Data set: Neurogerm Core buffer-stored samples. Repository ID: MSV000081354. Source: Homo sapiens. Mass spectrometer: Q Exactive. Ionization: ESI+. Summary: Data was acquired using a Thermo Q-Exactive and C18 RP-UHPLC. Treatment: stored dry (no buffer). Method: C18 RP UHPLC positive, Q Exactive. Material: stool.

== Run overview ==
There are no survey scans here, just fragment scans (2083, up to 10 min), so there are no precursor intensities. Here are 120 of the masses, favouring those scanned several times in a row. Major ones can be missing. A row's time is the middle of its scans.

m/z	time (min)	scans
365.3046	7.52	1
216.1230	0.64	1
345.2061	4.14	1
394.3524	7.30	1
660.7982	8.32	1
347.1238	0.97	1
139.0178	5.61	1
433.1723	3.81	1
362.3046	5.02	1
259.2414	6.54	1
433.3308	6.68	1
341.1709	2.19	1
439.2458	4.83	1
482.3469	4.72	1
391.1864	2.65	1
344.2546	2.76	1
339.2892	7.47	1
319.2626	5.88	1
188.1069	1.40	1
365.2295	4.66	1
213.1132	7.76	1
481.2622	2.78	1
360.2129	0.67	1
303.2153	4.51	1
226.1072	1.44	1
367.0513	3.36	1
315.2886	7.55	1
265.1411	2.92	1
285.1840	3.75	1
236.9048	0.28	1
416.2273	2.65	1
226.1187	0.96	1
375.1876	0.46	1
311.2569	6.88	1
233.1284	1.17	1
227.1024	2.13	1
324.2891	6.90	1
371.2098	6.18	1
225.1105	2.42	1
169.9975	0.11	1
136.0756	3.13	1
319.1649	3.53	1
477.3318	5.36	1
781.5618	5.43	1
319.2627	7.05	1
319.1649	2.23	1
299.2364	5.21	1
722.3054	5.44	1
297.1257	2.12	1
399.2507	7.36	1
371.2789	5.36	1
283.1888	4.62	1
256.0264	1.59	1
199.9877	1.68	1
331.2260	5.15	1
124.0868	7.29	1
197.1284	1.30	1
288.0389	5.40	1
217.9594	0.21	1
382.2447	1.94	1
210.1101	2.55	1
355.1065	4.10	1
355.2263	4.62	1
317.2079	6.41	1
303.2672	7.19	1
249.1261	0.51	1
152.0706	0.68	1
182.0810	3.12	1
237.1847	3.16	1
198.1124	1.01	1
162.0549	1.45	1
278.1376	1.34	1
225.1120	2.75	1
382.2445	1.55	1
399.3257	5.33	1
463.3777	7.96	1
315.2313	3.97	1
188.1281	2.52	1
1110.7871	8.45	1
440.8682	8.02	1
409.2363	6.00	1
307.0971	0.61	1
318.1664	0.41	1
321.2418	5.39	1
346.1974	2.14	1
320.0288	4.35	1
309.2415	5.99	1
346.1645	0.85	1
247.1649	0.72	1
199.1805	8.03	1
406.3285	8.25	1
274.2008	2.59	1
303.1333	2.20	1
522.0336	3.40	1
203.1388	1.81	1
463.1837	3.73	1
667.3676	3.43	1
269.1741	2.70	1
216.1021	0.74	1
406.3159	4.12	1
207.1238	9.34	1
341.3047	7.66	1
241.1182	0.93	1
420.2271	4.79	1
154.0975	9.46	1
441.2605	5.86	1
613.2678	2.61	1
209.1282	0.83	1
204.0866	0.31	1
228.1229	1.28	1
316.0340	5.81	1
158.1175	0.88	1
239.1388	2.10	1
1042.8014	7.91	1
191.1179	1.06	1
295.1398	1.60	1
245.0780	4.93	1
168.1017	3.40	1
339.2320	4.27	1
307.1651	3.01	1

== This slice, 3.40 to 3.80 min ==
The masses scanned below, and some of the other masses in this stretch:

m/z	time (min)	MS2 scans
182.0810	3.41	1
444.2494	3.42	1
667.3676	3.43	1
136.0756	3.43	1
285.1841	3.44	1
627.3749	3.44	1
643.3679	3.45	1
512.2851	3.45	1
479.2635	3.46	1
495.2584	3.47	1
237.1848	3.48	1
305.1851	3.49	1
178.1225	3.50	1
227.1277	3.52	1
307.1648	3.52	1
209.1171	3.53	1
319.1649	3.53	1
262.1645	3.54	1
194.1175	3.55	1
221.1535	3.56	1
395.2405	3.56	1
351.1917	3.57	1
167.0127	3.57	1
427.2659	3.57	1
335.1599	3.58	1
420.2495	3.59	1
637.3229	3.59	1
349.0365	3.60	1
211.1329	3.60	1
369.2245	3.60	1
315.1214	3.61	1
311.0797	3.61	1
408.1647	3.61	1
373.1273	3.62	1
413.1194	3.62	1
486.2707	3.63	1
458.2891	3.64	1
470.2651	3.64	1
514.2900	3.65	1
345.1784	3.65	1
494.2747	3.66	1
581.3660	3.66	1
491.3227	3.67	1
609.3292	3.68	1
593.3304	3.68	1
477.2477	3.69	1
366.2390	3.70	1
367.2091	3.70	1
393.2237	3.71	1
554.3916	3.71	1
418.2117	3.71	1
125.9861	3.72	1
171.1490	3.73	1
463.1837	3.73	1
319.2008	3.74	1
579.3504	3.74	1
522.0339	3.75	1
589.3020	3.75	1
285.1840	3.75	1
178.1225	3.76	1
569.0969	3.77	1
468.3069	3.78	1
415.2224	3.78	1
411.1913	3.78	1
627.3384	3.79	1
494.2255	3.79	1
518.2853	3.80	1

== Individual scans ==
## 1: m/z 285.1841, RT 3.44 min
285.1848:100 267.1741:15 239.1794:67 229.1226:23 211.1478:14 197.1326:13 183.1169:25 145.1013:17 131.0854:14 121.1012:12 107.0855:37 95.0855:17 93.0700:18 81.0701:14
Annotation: Composition C19H25O2+; not identified further. (p = 1.00).
Peak assignments: 81.0701 C6H9+; 93.0700 C7H9+; 95.0855 C7H11+; 107.0855 C8H11+; 121.1012 C9H13+; 131.0854 C10H11+; 145.1013 C11H13+; 183.1169 C14H15+; 197.1326 C15H17+; 211.1478 C16H19+; 229.1226 C15H17O2+; 239.1794 C18H23+; 267.1741 C19H23O+; 285.1848 precursor

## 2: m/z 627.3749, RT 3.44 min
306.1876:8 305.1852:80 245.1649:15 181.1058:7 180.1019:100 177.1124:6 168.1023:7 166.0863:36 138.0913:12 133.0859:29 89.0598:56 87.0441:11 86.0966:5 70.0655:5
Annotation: Fragments with one fitting formula: 138.0913 C8H12NO+, 133.0859 C6H13O3+, 89.0598 C4H9O2+, 87.0441 C4H7O2+. Formula: undetermined. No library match.

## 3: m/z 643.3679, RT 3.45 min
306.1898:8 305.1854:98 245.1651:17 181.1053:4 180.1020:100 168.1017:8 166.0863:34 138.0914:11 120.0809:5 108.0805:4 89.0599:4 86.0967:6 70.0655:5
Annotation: Fragments with one fitting formula: 138.0914 C8H12NO+, 120.0809 C8H10N+, 86.0967 C5H12N+. Formula: undetermined. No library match.

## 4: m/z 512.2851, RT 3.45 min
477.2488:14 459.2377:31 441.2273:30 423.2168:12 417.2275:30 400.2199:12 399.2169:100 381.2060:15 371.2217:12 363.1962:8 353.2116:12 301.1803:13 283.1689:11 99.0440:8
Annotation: Likely formula C26H38O9 ([M+NH4]+, ion C26H42NO9+). (p = 0.98).
Peak assignments: 99.0440 C5H7O2+; 301.1803 C19H25O3+; 353.2116 C23H29O3+; 363.1962 C24H27O3+; 371.2217 C23H31O4+; 381.2060 C24H29O4+; 399.2169 C24H31O5+; 417.2275 C24H33O6+; 423.2168 C26H31O5+; 441.2273 C26H33O6+; 459.2377 C26H35O7+; 477.2488 C26H37O8+

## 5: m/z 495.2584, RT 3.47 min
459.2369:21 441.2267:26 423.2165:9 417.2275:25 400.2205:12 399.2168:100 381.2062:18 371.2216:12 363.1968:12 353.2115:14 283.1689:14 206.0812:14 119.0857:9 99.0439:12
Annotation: Comes out with scan 4, and together they fit one molecule, C26H38O9, as [M+NH4]+ there and [M+H]+ here. So this ion is probably C26H39O9+.
Peak assignments: 99.0439 C5H7O2+; 119.0857 C9H11+; 283.1689 C19H23O2+; 353.2115 C23H29O3+; 363.1968 C24H27O3+; 371.2216 C23H31O4+; 381.2062 C24H29O4+; 399.2168 C24H31O5+; 417.2275 C24H33O6+; 423.2165 C26H31O5+; 441.2267 C26H33O6+; 459.2369 C26H35O7+

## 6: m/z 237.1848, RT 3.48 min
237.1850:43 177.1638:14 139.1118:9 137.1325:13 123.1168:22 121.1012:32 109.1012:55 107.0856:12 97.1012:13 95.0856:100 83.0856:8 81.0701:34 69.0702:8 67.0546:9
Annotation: Composition C15H25O2+; not identified further. (p = 1.00).
Peak assignments: 67.0546 C5H7+; 69.0702 C5H9+; 81.0701 C6H9+; 83.0856 C6H11+; 95.0856 C7H11+; 97.1012 C7H13+; 107.0856 C8H11+; 109.1012 C8H13+; 121.1012 C9H13+; 123.1168 C9H15+; 137.1325 C10H17+; 139.1118 C9H15O+; 177.1638 C13H21+; 237.1850 precursor

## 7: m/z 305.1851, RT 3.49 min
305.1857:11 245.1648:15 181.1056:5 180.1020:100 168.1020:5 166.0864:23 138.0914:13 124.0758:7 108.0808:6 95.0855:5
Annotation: Composition C17H25N2O3+; not identified further. (p = 0.98).
Peak assignments: 95.0855 C7H11+; 108.0808 C7H10N+; 124.0758 C7H10NO+; 138.0914 C8H12NO+; 166.0864 C9H12NO2+; 168.1020 C9H14NO2+; 180.1020 C10H14NO2+; 245.1648 C15H21N2O+; 305.1857 precursor

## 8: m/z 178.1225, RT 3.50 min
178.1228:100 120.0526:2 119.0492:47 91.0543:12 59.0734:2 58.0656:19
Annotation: Composition C11H16NO+; not identified further. (p = 1.00). Class: Benzene and substituted derivatives.
Peak assignments: 58.0656 C3H8N+; 91.0543 C7H7+; 119.0492 C8H7O+; 178.1228 precursor
Candidates for C11H16NO [M]+, with the chance of each: (3-formylphenyl)methyl-trimethylazanium, C[N+](C)(C)Cc1cccc(C=O)c1, p=34%; (2-formylphenyl)methyl-trimethylazanium, C[N+](C)(C)Cc1ccccc1C=O, p=27%; trimethyl(phenacyl)azanium, C[N+](C)(C)CC(=O)c1ccccc1, p=16%; (4-formylphenyl)methyl-trimethylazanium, C[N+](C)(C)Cc1ccc(C=O)cc1, p=4%; not listed, p=19%

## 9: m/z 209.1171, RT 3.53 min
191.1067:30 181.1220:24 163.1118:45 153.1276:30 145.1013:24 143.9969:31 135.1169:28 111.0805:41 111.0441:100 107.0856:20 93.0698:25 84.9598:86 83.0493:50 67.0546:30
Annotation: Composition C12H17O3+; not identified further. Possibly formed in the source. (p = 1.00).
Peak assignments: 67.0546 C5H7+; 83.0493 C5H7O+; 93.0698 C7H9+; 107.0856 C8H11+; 111.0441 C6H7O2+; 111.0805 C7H11O+; 135.1169 C10H15+; 145.1013 C11H13+; 153.1276 C10H17O+; 163.1118 C11H15O+; 181.1220 C11H17O2+; 191.1067 C12H15O2+

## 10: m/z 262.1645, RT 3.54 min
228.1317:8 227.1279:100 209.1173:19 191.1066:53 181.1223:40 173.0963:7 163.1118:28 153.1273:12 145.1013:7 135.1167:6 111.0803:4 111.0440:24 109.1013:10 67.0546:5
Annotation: Likely formula C12H20O5 ([M+NH4]+, ion C12H24NO5+). (p = 0.99).
Peak assignments: 67.0546 C5H7+; 109.1013 C8H13+; 111.0440 C6H7O2+; 111.0803 C7H11O+; 135.1167 C10H15+; 145.1013 C11H13+; 153.1273 C10H17O+; 163.1118 C11H15O+; 173.0963 C12H13O+; 181.1223 C11H17O2+; 191.1066 C12H15O2+; 209.1173 C12H17O3+; 227.1279 C12H19O4+

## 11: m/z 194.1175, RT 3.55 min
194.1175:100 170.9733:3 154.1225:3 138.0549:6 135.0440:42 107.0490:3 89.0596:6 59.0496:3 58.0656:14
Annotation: Tentatively (4-carboxyphenyl)methyl-trimethylazanium, C[N+](C)(C)Cc1ccc(C(=O)O)cc1 (C11H16NO2, [M]+). (p = 0.54).
Peak assignments: 58.0656 C3H8N+; 59.0496 C3H7O+; 107.0490 C7H7O+; 135.0440 C8H7O2+; 138.0549 C7H8NO2+; 194.1175 precursor
Candidates for C11H16NO2 [M]+, with the chance of each: (4-carboxyphenyl)methyl-trimethylazanium, C[N+](C)(C)Cc1ccc(C(=O)O)cc1, p=54%; (3-carboxyphenyl)methyl-trimethylazanium, C[N+](C)(C)Cc1cccc(C(=O)O)c1, p=6%; not listed, p=40%

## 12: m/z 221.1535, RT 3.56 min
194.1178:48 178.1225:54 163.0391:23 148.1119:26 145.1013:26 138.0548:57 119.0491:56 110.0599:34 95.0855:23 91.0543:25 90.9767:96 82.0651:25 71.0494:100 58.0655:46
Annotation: Composition C14H21O2+; not identified further. Some main peaks are unassigned, so the spectrum may be mixed.

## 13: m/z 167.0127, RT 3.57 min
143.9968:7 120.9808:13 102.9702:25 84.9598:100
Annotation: Reads as inorganic or metal-containing ion. (p = 0.80)

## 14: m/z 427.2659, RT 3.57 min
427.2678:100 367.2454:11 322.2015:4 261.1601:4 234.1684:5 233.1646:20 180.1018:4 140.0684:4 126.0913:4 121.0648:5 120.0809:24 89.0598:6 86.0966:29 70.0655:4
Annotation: Losses from the precursor: C2H4O2 to 367.2454. Fragments with one fitting formula: 126.0913 C7H12NO+, 121.0648 C8H9O+, 120.0809 C8H10N+, 89.0598 C4H9O2+, 86.0966 C5H12N+, 70.0655 C4H8N+. Formula: undetermined. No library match.

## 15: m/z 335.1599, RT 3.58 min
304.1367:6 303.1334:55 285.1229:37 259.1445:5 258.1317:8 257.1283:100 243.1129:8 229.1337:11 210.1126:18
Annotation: Likely formula C17H22N2O5 ([M+H]+, ion C17H23N2O5+). (p = 0.99).
Peak assignments: 210.1126 C11H16NO3+; 229.1337 C14H17N2O+; 243.1129 C14H15N2O2+; 257.1283 C15H17N2O2+; 259.1445 C15H19N2O2+; 285.1229 C16H17N2O3+; 303.1334 C16H19N2O4+

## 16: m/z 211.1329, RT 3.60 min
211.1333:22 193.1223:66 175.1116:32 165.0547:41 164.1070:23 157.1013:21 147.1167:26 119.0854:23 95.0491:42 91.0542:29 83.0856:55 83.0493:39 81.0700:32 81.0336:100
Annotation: Composition C12H19O3+; not identified further. (p = 1.00).
Peak assignments: 81.0336 C5H5O+; 81.0700 C6H9+; 83.0493 C5H7O+; 83.0856 C6H11+; 91.0542 C7H7+; 95.0491 C6H7O+; 119.0854 C9H11+; 147.1167 C11H15+; 157.1013 C12H13+; 175.1116 C12H15O+; 193.1223 C12H17O2+; 211.1333 precursor

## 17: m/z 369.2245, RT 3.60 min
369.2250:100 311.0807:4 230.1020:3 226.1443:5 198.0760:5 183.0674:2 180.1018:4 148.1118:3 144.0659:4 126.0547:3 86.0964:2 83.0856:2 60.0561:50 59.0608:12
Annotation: Fragments with one fitting formula: 148.1118 C10H14N+, 144.0659 C6H10NO3+, 59.0608 C2H7N2+. Formula candidates: C16H29N6O4+ 0.09. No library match.

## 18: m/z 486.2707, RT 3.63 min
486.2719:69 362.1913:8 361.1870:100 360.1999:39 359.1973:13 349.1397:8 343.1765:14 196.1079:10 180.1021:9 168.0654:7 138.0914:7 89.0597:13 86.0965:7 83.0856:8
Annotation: Fragments with one fitting formula: 138.0914 C8H12NO+, 89.0597 C4H9O2+, 86.0965 C5H12N+, 83.0856 C6H11+. Formula: undetermined. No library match.

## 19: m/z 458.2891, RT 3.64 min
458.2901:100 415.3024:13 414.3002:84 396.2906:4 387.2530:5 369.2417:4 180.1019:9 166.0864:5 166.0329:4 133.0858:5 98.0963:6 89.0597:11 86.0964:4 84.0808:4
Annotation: Losses from the precursor: CO2 to 414.3002. Formula candidates: C27H40NO5+ 0.74. If C27H40NO5+: assigned product ions: 414.3002 C26H40NO3+, 396.2906 C26H38NO2+, 387.2530 C24H35O4+, 369.2417 C24H33O3+, 180.1019 C10H14NO2+, 166.0864 C9H12NO2+, 98.0963 C6H12N+, 86.0964 C5H12N+, 84.0808 C5H10N+. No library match.

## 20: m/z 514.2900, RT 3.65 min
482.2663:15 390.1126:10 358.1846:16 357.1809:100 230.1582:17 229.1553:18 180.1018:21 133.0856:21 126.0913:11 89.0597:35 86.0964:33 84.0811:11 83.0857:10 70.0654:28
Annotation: Fragments with one fitting formula: 126.0913 C7H12NO+, 89.0597 C4H9O2+, 86.0964 C5H12N+, 84.0811 C5H10N+, 83.0857 C6H11+, 70.0654 C4H8N+. Formula candidates: C28H40N3O6+ 0.18; C24H46NNaO7P+ 0.17. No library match.

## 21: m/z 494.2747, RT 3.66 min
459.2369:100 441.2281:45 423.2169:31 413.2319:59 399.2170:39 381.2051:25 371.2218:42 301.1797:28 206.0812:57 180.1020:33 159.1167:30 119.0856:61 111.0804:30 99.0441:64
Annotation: Composition C26H40NO8+; not identified further. (p = 0.99).
Peak assignments: 99.0441 C5H7O2+; 111.0804 C7H11O+; 119.0856 C9H11+; 159.1167 C12H15+; 180.1020 C10H14NO2+; 206.0812 C11H12NO3+; 301.1797 C19H25O3+; 371.2218 C23H31O4+; 381.2051 C24H29O4+; 399.2170 C24H31O5+; 413.2319 C25H33O5+; 423.2169 C26H31O5+; 441.2281 C26H33O6+; 459.2369 C26H35O7+

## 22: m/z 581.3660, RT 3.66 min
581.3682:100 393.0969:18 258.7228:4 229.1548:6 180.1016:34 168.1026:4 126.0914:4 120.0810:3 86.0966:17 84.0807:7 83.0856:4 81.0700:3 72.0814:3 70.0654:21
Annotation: Fragments with one fitting formula: 168.1026 C9H14NO2+, 126.0914 C7H12NO+, 120.0810 C8H10N+, 86.0966 C5H12N+, 84.0807 C5H10N+, 83.0856 C6H11+, 81.0700 C6H9+, 72.0814 C4H10N+, 70.0654 C4H8N+. Formula: undetermined. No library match.

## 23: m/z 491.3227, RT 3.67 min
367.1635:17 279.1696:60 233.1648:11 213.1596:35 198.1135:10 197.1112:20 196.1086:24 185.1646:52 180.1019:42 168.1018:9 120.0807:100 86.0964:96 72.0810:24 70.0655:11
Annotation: [M+H]+ of C26H42N4O5; a weak lead is CC(C)CC(N)C(=O)NC(CC(C)C)C(=O)NC(C(=O)NC(Cc1ccccc1)C(=O)O)C(C)C or something close to it. (p = 0.52). Class: Polypeptides.
Peak assignments: 70.0655 C4H8N+; 72.0810 C4H10N+; 86.0964 C5H12N+; 120.0807 C8H10N+; 168.1018 C9H14NO2+; 180.1019 C10H14NO2+; 185.1646 C10H21N2O+; 196.1086 C9H14N3O2+; 213.1596 C11H21N2O2+; 233.1648 C14H21N2O+; 279.1696 C15H23N2O3+

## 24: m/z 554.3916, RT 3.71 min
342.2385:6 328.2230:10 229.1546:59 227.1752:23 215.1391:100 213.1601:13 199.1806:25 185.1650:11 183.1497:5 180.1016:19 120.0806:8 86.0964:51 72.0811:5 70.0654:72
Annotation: Likely formula C28H51N5O6 ([M+H]+, ion C28H52N5O6+). (p = 0.96). Class: Polypeptides.
Peak assignments: 70.0654 C4H8N+; 72.0811 C4H10N+; 86.0964 C5H12N+; 120.0806 C8H10N+; 180.1016 C10H14NO2+; 183.1497 C10H19N2O+; 185.1650 C10H21N2O+; 199.1806 C11H23N2O+; 213.1601 C11H21N2O2+; 215.1391 C10H19N2O3+; 227.1752 C12H23N2O2+; 229.1546 C11H21N2O3+; 328.2230 C16H30N3O4+; 342.2385 C17H32N3O4+

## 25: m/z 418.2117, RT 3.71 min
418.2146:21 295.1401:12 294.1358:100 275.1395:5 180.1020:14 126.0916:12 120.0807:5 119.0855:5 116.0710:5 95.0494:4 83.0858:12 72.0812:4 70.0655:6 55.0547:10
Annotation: Formula candidates: C25H28N3O3+ 0.57. If right, neutral C25H27N3O3, [M+H]+. If C25H28N3O3+: peaks explained: 275.1395 C15H19N2O3+, 180.1020 C10H14NO2+, 126.0916 C7H12NO+, 120.0807 C8H10N+, 119.0855 C9H11+, 116.0710 C5H10NO2+, 95.0494 C6H7O+, 83.0858 C6H11+, 72.0812 C4H10N+, 70.0655 C4H8N+, 55.0547 C4H7+. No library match.

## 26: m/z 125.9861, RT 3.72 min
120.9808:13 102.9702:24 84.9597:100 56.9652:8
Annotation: Reads as calcium adduct ion (CaC3H4NO2+). (p = 0.65)

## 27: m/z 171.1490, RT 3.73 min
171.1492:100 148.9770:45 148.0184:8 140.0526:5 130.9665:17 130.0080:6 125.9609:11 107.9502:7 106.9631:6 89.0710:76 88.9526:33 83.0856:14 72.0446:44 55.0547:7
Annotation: Composition C9H19N2O+; not identified further. (p = 0.96).
Peak assignments: 55.0547 C4H7+; 72.0446 C3H6NO+; 83.0856 C6H11+; 89.0710 C3H9N2O+; 171.1492 precursor
Candidates for C9H18N2O [M+H]+, with the chance of each: 3-Cyclohexyl-1,1-dimethylurea, CN(C)C(=O)NC1CCCCC1, p=37%; not listed, p=63%

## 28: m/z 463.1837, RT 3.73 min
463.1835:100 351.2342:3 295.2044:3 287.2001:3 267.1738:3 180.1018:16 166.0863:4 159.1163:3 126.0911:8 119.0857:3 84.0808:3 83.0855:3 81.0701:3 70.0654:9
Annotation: Fragments with one fitting formula: 159.1163 C12H15+, 119.0857 C9H11+, 84.0808 C5H10N+, 83.0855 C6H11+, 81.0701 C6H9+, 70.0654 C4H8N+. Formula: undetermined. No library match.

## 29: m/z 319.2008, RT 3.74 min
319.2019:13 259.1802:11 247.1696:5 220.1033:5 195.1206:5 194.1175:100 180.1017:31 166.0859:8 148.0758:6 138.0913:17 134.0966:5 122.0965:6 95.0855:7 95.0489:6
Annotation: Losses from the precursor: C2H4O2 to 259.1802. Formula candidates: C18H27N2O3+ 0.60. If right, neutral C18H26N2O3, [M+H]+. If C18H27N2O3+: fragment formulas: 259.1802 C16H23N2O+, 247.1696 C16H23O2+, 194.1175 C11H16NO2+, 180.1017 C10H14NO2+, 166.0859 C9H12NO2+, 148.0758 C9H10NO+, 138.0913 C8H12NO+, 134.0966 C9H12N+, 122.0965 C8H12N+, 95.0855 C7H11+, 95.0489 C6H7O+. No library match.

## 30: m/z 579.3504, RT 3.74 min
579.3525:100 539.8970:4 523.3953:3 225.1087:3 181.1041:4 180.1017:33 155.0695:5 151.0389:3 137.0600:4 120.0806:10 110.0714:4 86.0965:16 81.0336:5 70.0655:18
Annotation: Fragments with one fitting formula: 120.0806 C8H10N+, 110.0714 C5H8N3+, 86.0965 C5H12N+, 81.0336 C5H5O+, 70.0655 C4H8N+. Formula: undetermined. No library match.

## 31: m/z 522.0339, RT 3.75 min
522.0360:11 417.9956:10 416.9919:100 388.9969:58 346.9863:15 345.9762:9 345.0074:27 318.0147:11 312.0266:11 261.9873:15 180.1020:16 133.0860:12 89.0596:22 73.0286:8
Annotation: Fragments with one fitting formula: 133.0860 C6H13O3+, 89.0596 C4H9O2+, 73.0286 C3H5O2+. Formula candidates: C21H16NO13S+ 0.08. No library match.

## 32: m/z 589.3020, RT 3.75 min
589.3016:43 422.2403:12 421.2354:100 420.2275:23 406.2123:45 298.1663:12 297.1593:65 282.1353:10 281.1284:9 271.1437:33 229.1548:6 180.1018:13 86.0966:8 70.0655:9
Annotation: Likely formula C33H40N4O6 ([M+H]+, ion C33H41N4O6+). (p = 0.71). Class: Tetrapyrroles and derivatives.
Peak assignments: 70.0655 C4H8N+; 86.0966 C5H12N+; 180.1018 C10H14NO2+; 229.1548 C11H21N2O3+; 271.1437 C16H19N2O2+; 281.1284 C17H17N2O2+; 297.1593 C18H21N2O2+; 298.1663 C15H24NO5+; 406.2123 C24H28N3O3+; 420.2275 C25H30N3O3+; 589.3016 precursor
Candidates for C33H40N4O6 [M+H]+, with the chance of each: C=CC1=C(C)C(CC2=NC(=Cc3[nH]c(CC4NC(=O)C(C)=C4CC)c(C)c3CCC(=O)O)C(CCC(=O)O)=C2C)NC1=O, p=15%; not listed, p=85%

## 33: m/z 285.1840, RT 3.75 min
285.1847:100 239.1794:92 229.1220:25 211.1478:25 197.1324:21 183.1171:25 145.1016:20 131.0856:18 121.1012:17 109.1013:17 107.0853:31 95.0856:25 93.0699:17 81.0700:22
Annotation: Composition C19H25O2+; not identified further. (p = 1.00).
Peak assignments: 81.0700 C6H9+; 93.0699 C7H9+; 95.0856 C7H11+; 107.0853 C8H11+; 109.1013 C8H13+; 121.1012 C9H13+; 131.0856 C10H11+; 145.1016 C11H13+; 183.1171 C14H15+; 197.1324 C15H17+; 211.1478 C16H19+; 229.1220 C15H17O2+; 239.1794 C18H23+; 285.1847 precursor

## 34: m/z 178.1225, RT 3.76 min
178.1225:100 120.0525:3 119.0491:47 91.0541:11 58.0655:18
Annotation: Composition C11H16NO+; not identified further. (p = 1.00). Class: Benzene and substituted derivatives.
Peak assignments: 58.0655 C3H8N+; 91.0541 C7H7+; 119.0491 C8H7O+; 178.1225 precursor
Candidates for C11H16NO [M]+, with the chance of each: (3-formylphenyl)methyl-trimethylazanium, C[N+](C)(C)Cc1cccc(C=O)c1, p=34%; (2-formylphenyl)methyl-trimethylazanium, C[N+](C)(C)Cc1ccccc1C=O, p=27%; trimethyl(phenacyl)azanium, C[N+](C)(C)CC(=O)c1ccccc1, p=16%; (4-formylphenyl)methyl-trimethylazanium, C[N+](C)(C)Cc1ccc(C=O)cc1, p=4%; not listed, p=19%

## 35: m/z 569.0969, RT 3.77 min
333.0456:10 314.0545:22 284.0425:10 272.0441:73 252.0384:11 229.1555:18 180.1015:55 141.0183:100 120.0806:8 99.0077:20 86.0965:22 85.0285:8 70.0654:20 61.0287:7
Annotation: Fragments with one fitting formula: 120.0806 C8H10N+, 99.0077 C4H3O3+, 86.0965 C5H12N+, 85.0285 C4H5O2+, 70.0654 C4H8N+, 61.0287 C2H5O2+. Formula: undetermined. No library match.

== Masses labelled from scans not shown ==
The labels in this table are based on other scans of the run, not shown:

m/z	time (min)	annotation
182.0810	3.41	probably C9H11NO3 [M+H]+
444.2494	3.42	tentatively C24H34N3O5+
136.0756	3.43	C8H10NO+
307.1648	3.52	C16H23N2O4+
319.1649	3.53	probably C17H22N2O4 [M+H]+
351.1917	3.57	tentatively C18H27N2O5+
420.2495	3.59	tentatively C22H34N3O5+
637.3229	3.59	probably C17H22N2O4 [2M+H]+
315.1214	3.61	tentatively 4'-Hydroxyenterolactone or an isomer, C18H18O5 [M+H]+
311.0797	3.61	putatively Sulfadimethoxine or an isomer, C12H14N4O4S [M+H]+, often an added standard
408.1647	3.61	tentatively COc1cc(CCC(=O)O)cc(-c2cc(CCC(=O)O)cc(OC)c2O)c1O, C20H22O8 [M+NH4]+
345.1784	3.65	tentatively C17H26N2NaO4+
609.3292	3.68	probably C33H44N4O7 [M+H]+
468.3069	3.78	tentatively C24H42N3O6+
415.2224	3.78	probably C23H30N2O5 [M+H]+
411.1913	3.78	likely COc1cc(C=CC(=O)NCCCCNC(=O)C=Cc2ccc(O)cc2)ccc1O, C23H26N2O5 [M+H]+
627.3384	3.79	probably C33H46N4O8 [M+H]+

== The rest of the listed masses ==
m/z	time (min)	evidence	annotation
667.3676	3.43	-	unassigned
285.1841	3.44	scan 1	C19H25O2+
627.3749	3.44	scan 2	unassigned
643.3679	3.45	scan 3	unassigned
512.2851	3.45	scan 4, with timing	probably [M+NH4]+ of the molecule that gives 495.2584 (C26H38O9)
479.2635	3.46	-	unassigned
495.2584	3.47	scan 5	probably C26H38O9 [M+H]+
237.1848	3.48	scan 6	C15H25O2+
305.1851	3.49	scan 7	C17H25N2O3+
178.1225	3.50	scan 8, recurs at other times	C11H16NO+ (perhaps background, or a peak's tail)
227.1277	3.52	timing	probably [M+H-H2O]+ of the molecule that gives 262.1645 (C12H20O5)
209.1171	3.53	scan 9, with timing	probably [M+H-2H2O]+ of the molecule that gives 262.1645 (C12H20O5)
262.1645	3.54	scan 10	probably C12H20O5 [M+NH4]+
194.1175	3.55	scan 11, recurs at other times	tentatively (4-carboxyphenyl)methyl-trimethylazanium, C11H16NO2 [M]+, usually a lab contaminant (perhaps background, or a peak's tail)
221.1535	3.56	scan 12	probably C14H21O2+ (the spectrum may be mixed)
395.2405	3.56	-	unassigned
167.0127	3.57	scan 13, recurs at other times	probably an inorganic or metal-containing ion (perhaps background, or a peak's tail)
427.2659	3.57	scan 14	unassigned
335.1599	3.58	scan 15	probably C17H22N2O5 [M+H]+
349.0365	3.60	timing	probably [M+K]+ of the molecule that gives 311.0797 (putatively Sulfadimethoxine or an isomer), often an added standard
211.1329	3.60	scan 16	C12H19O3+
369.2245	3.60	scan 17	unassigned
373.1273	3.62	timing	probably [M+H-H2O]+ of the molecule that gives 408.1647 (C20H22O8)
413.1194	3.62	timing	probably [M+Na]+ of the molecule that gives 408.1647 (C20H22O8)
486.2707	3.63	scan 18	unassigned
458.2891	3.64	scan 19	unassigned
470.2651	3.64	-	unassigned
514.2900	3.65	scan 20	unassigned
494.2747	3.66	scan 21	C26H40NO8+
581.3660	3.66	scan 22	unassigned
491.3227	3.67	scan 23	tentatively CC(C)CC(N)C(=O)NC(CC(C)C)C(=O)NC(C(=O)NC(Cc1ccccc1)C(=O)O)C(C)C or an isomer, C26H42N4O5 [M+H]+
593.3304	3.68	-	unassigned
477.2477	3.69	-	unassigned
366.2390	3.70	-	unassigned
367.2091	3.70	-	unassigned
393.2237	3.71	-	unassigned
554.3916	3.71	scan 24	probably C28H51N5O6 [M+H]+
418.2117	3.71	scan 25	unassigned
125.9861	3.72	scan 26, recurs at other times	probably a calcium adduct ion (perhaps background, or a peak's tail)
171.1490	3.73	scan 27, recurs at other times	C9H19N2O+ (perhaps background, or a peak's tail)
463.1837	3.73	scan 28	unassigned
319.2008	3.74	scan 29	unassigned
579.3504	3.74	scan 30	unassigned
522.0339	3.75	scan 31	unassigned
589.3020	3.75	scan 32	probably C33H40N4O6 [M+H]+
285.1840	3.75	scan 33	C19H25O2+
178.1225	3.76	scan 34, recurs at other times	C11H16NO+ (perhaps background, or a peak's tail)
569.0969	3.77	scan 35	unassigned
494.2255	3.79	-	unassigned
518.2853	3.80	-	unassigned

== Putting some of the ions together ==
- At 3.47 min, 2 masses probably come from one molecule, C26H38O9: 495.2584 [M+H]+ and 512.2851 [M+NH4]+.
- At 3.54 min, 3 masses probably come from one molecule, C12H20O5: 262.1645 [M+NH4]+, 227.1277 [M+H-H2O]+ and 209.1171 [M+H-2H2O]+.
- At 3.61 min, 2 masses probably come from one molecule, putatively Sulfadimethoxine or an isomer (C12H14N4O4S), often an added standard: 311.0797 [M+H]+ and 349.0365 [M+K]+.
- At 3.61 min, 3 masses probably come from one molecule, tentatively COc1cc(CCC(=O)O)cc(-c2cc(CCC(=O)O)cc(OC)c2O)c1O (C20H22O8): 408.1647 [M+NH4]+, 413.1194 [M+Na]+ and 373.1273 [M+H-H2O]+.